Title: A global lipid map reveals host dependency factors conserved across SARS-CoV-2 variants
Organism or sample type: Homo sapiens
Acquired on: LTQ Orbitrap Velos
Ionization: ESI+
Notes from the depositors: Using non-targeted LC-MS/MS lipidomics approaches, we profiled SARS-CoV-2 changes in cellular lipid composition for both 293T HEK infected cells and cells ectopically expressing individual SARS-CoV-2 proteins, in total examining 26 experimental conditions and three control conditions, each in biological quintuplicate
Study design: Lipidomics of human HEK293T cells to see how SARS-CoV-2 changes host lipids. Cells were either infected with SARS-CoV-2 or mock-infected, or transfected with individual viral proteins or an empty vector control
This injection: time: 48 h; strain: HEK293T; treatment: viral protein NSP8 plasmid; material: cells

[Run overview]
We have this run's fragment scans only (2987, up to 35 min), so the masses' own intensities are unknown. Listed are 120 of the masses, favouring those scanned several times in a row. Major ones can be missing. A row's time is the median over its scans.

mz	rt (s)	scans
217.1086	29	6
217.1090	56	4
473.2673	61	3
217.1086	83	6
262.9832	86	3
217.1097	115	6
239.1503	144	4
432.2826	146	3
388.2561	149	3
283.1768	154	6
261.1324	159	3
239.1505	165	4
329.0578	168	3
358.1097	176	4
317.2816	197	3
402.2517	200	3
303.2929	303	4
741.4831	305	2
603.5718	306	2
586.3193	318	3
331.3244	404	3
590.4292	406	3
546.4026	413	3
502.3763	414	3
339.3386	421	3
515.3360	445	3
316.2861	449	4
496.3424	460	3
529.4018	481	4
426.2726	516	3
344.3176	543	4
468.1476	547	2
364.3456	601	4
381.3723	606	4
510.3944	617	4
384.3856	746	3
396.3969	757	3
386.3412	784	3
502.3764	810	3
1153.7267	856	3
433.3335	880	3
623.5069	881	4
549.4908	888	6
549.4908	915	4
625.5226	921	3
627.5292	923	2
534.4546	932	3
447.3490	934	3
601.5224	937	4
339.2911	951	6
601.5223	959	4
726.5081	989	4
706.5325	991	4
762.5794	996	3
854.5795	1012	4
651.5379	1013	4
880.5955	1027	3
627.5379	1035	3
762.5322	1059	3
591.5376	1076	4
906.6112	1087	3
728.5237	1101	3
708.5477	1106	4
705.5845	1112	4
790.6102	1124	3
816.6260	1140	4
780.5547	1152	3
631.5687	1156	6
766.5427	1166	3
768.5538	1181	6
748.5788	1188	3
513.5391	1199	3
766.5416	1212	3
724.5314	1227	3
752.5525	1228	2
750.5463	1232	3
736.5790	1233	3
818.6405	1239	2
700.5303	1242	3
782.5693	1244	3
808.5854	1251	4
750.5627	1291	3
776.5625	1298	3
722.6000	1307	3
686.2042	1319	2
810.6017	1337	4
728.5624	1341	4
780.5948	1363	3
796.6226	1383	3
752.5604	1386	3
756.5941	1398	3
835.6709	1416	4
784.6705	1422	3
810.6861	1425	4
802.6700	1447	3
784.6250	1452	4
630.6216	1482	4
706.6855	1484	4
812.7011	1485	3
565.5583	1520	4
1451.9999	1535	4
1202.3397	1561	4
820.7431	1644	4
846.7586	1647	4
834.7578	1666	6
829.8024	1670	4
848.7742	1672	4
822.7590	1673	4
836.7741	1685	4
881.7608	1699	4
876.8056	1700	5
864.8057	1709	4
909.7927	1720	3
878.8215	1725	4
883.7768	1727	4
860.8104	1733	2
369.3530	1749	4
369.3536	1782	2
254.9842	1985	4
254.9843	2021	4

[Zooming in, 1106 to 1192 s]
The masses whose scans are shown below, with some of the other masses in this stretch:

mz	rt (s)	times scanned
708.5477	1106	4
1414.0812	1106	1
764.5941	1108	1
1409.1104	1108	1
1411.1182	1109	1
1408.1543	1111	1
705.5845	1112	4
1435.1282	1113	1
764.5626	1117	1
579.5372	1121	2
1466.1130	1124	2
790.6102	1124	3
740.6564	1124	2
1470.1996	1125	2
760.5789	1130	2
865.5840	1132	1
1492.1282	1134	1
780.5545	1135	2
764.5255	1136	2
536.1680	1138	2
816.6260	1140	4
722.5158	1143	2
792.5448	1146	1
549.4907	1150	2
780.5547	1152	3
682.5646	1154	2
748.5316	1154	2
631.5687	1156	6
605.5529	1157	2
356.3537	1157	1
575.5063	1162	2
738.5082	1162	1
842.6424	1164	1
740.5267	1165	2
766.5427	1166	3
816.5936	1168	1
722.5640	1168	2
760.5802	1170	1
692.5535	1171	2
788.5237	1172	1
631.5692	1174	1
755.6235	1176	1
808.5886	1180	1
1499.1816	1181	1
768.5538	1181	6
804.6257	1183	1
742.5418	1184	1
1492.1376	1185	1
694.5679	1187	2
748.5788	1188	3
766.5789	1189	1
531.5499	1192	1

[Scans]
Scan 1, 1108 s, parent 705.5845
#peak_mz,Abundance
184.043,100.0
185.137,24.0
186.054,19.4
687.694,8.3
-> Ion formula probably C47H77O4+. A better scan would help confirm this. Some main peaks are unassigned, so the spectrum may be mixed.

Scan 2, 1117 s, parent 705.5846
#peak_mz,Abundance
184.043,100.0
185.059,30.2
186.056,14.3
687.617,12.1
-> Ion formula probably C47H77O4+. A better scan would help confirm this. Some main peaks are unassigned, so the spectrum may be mixed.

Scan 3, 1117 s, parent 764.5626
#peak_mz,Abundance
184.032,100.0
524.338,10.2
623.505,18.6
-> Ion formula probably C44H79NO7P+. This ion alone may not settle the call. (p = 0.62)

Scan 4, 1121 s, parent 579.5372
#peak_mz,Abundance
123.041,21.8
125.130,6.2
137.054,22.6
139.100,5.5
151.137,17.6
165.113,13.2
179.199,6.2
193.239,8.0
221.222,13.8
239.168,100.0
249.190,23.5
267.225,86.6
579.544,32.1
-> Composition C37H71O4+; not identified further. A better scan would help confirm this. Some main peaks are unassigned, so the spectrum may be mixed.

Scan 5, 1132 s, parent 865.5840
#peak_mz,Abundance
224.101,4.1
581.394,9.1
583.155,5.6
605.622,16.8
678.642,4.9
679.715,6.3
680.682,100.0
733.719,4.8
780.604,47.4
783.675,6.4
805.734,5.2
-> Ion formula probably C45H86O13P+. This ion alone may not settle the call. Some main peaks are unassigned, so the spectrum may be mixed.

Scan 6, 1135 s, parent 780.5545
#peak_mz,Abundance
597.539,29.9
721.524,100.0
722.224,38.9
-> Ion formula probably C42H80NNaO8P+.

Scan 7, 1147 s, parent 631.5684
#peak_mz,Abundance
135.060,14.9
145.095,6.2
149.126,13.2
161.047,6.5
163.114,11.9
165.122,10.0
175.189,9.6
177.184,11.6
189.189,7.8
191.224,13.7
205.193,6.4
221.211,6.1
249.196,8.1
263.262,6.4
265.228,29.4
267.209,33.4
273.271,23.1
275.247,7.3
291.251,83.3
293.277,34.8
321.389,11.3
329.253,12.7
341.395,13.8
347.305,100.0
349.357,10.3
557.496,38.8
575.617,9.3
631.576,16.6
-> Composition C41H75O4+; not identified further. A better scan would help confirm this. Some main peaks are unassigned, so the spectrum may be mixed.

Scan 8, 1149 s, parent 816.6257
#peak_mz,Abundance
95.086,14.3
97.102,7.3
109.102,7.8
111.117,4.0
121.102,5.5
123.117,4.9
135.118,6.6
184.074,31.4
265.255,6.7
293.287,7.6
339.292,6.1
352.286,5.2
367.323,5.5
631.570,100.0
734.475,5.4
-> Low-mass fragments fit 135.118 C10H15+, 121.102 C9H13+, 109.102 C8H13+, 97.102 C7H13+, 95.086 C7H11+. Formula: undetermined. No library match.

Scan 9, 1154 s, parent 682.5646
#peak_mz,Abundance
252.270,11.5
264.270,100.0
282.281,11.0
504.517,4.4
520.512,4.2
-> Likely the lipid HexCer 34:1;O2 (C40H77NO8, [M+H-H2O]+). (p = 0.81).
Annotated peaks: 252.270: C17H34N+; 264.270: C18H34N+; 282.281: C18H36NO+; 504.517: C34H66NO+; 520.512: C34H66NO2+

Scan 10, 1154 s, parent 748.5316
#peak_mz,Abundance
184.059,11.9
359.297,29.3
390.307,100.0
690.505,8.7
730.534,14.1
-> Tentatively the lipid PE 38:5 (C43H76NO8P, [M+H-H2O]+). (p = 0.52).
Annotated peaks: 359.297: C24H39O2+

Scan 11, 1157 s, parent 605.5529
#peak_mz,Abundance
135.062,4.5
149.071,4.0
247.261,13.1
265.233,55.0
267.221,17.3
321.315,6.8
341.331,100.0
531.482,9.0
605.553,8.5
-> Ion formula probably C39H73O4+. A better scan would help confirm this. Some main peaks are unassigned, so the spectrum may be mixed.

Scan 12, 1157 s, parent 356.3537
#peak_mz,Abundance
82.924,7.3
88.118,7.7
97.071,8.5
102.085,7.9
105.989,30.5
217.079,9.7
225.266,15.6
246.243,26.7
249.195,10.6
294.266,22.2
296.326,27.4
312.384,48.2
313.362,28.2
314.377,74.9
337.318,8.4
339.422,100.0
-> Composition C22H46NO2+; not identified further. Some main peaks are unassigned, so the spectrum may be mixed.

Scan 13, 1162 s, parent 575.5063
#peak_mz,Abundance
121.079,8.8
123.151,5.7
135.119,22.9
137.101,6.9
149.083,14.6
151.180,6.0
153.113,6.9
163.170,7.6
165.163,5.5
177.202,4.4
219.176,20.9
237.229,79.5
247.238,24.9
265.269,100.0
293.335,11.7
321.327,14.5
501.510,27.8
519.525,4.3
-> Ion formula probably C37H67O4+. A better scan would help confirm this. Some main peaks are unassigned, so the spectrum may be mixed.

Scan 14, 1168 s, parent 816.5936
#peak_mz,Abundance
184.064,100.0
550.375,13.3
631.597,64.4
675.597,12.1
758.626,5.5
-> Ion formula probably C48H83NO7P+. A better scan would help confirm this.

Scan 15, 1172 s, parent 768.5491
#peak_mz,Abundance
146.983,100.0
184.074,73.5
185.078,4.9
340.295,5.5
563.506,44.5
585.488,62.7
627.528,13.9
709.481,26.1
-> Ion formula probably C43H77NO8P+. The selected precursor is its M+2 isotope peak.

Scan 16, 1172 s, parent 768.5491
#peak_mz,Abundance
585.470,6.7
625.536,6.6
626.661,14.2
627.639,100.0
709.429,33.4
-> Composition C43H77NO8P+; not identified further. The selected precursor is its M+2 isotope peak.

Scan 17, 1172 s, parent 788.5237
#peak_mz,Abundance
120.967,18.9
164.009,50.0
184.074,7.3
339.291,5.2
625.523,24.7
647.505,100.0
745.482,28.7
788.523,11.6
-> Ion formula probably C43H76NNaO8P+. (p = 0.84). Likely class: Glycerophospholipids.
Annotated peaks: 164.009: C2H8NNaO4P+; 339.291: C21H39O3+; 625.523: C41H69O4+; 647.505: C41H68NaO4+; 745.482: C41H71NaO8P+; 788.523: C43H76NNaO8P+ (precursor)

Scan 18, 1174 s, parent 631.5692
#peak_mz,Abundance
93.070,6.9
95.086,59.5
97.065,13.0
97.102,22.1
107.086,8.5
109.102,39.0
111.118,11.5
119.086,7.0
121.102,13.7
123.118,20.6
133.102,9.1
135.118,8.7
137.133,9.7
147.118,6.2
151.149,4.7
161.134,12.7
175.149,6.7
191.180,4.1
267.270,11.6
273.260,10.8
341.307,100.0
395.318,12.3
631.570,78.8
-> Ion C41H75O4+, likely [M+H-H2O]+ of C41H76O5; structure open. (p = 0.91). Likely class: Glycerolipids.
Annotated peaks: 93.070: C7H9+; 95.086: C7H11+; 97.065: C6H9O+; 97.102: C7H13+; 107.086: C8H11+; 109.102: C8H13+; 111.118: C8H15+; 119.086: C9H11+; 121.102: C9H13+; 123.118: C9H15+; 133.102: C10H13+; 135.118: C10H15+; 137.133: C10H17+; 147.118: C11H15+; 151.149: C11H19+; 161.134: C12H17+; 175.149: C13H19+; 191.180: C14H23+; 267.270: C18H35O+; 273.260: C20H33+; 341.307: C21H41O3+; 395.318: C24H43O4+; 631.570: C41H75O4+ (precursor)

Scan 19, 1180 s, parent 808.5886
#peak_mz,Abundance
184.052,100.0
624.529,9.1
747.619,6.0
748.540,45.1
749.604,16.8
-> Ion formula probably C46H83NO8P+. A better scan would help confirm this. (p = 0.72)

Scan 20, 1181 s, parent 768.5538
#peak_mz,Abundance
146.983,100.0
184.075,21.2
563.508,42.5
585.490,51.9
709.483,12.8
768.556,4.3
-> Ion C41H80NNaO8P+, likely [M+Na]+ of C41H80NO8P; structure open. (p = 0.74). Likely class: Glycerophospholipids.
Annotated peaks: 146.983: C2H5NaO4P+; 563.508: C36H67O4+; 709.483: C38H71NaO8P+; 768.556: C41H80NNaO8P+ (precursor)

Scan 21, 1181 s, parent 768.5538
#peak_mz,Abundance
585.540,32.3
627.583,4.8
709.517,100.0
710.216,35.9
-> Ion formula probably C41H80NNaO8P+. A better scan would help confirm this. (p = 0.73).
Annotated peaks: 585.540: C36H74O3P+; 709.517: C39H75NaO7P+

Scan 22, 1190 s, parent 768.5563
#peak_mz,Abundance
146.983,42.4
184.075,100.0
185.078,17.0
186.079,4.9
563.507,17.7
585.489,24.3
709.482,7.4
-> Ion formula probably C41H80NNaO8P+. (p = 0.74). Likely class: Glycerophospholipids.
Annotated peaks: 146.983: C2H5NaO4P+; 563.507: C36H67O4+; 709.482: C38H71NaO8P+

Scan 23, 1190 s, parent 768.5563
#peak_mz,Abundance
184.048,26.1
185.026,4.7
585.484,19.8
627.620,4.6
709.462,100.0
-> Ion formula probably C41H80NNaO8P+. A better scan would help confirm this.

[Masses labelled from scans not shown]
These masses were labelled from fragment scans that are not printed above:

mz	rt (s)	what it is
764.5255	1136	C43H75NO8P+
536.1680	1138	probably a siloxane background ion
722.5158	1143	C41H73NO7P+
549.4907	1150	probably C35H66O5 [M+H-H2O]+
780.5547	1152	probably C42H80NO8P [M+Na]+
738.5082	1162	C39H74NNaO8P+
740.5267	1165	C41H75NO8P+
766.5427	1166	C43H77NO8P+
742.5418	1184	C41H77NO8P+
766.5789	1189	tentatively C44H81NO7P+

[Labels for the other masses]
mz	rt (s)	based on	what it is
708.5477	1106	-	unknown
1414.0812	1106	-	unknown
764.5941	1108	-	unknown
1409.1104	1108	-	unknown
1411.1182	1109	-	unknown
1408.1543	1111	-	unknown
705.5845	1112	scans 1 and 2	tentatively C47H77O4+ (the spectrum may be mixed)
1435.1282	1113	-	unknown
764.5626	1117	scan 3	tentatively C44H79NO7P+
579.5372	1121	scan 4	probably C37H71O4+ (the spectrum may be mixed)
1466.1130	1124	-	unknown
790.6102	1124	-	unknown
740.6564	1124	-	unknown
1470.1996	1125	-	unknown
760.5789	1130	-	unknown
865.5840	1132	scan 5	tentatively C45H86O13P+ (the spectrum may be mixed)
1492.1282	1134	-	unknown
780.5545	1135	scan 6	tentatively C42H80NNaO8P+
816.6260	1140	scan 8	unknown
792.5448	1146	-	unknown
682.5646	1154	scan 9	likely HexCer 34:1;O2, C40H77NO8 [M+H-H2O]+
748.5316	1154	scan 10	tentatively PE 38:5, C43H76NO8P [M+H-H2O]+
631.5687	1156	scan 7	probably C41H75O4+ (the spectrum may be mixed)
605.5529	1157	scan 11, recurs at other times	tentatively C39H73O4+ (the spectrum may be mixed) (perhaps background, or a peak's tail)
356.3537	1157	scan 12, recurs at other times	probably C22H46NO2+ (the spectrum may be mixed) (perhaps background, or a peak's tail)
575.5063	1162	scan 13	tentatively C37H67O4+ (the spectrum may be mixed)
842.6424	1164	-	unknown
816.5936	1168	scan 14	tentatively C48H83NO7P+
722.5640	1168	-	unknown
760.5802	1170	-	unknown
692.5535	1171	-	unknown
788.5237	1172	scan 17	tentatively C43H76NNaO8P+
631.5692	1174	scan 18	probably C41H76O5 [M+H-H2O]+
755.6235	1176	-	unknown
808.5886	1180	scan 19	tentatively C46H83NO8P+
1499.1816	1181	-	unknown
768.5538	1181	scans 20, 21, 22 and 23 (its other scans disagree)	probably C41H80NO8P [M+Na]+
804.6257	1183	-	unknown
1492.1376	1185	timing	probably [2M+H]+ of the molecule that gives 768.5538 (C41H80NO8P)
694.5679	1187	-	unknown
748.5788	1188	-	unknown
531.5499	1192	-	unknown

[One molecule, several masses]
- At 1181 s, 2 masses probably come from one molecule, C41H80NO8P: 768.5538 [M+Na]+ and 1492.1376 [2M+H]+.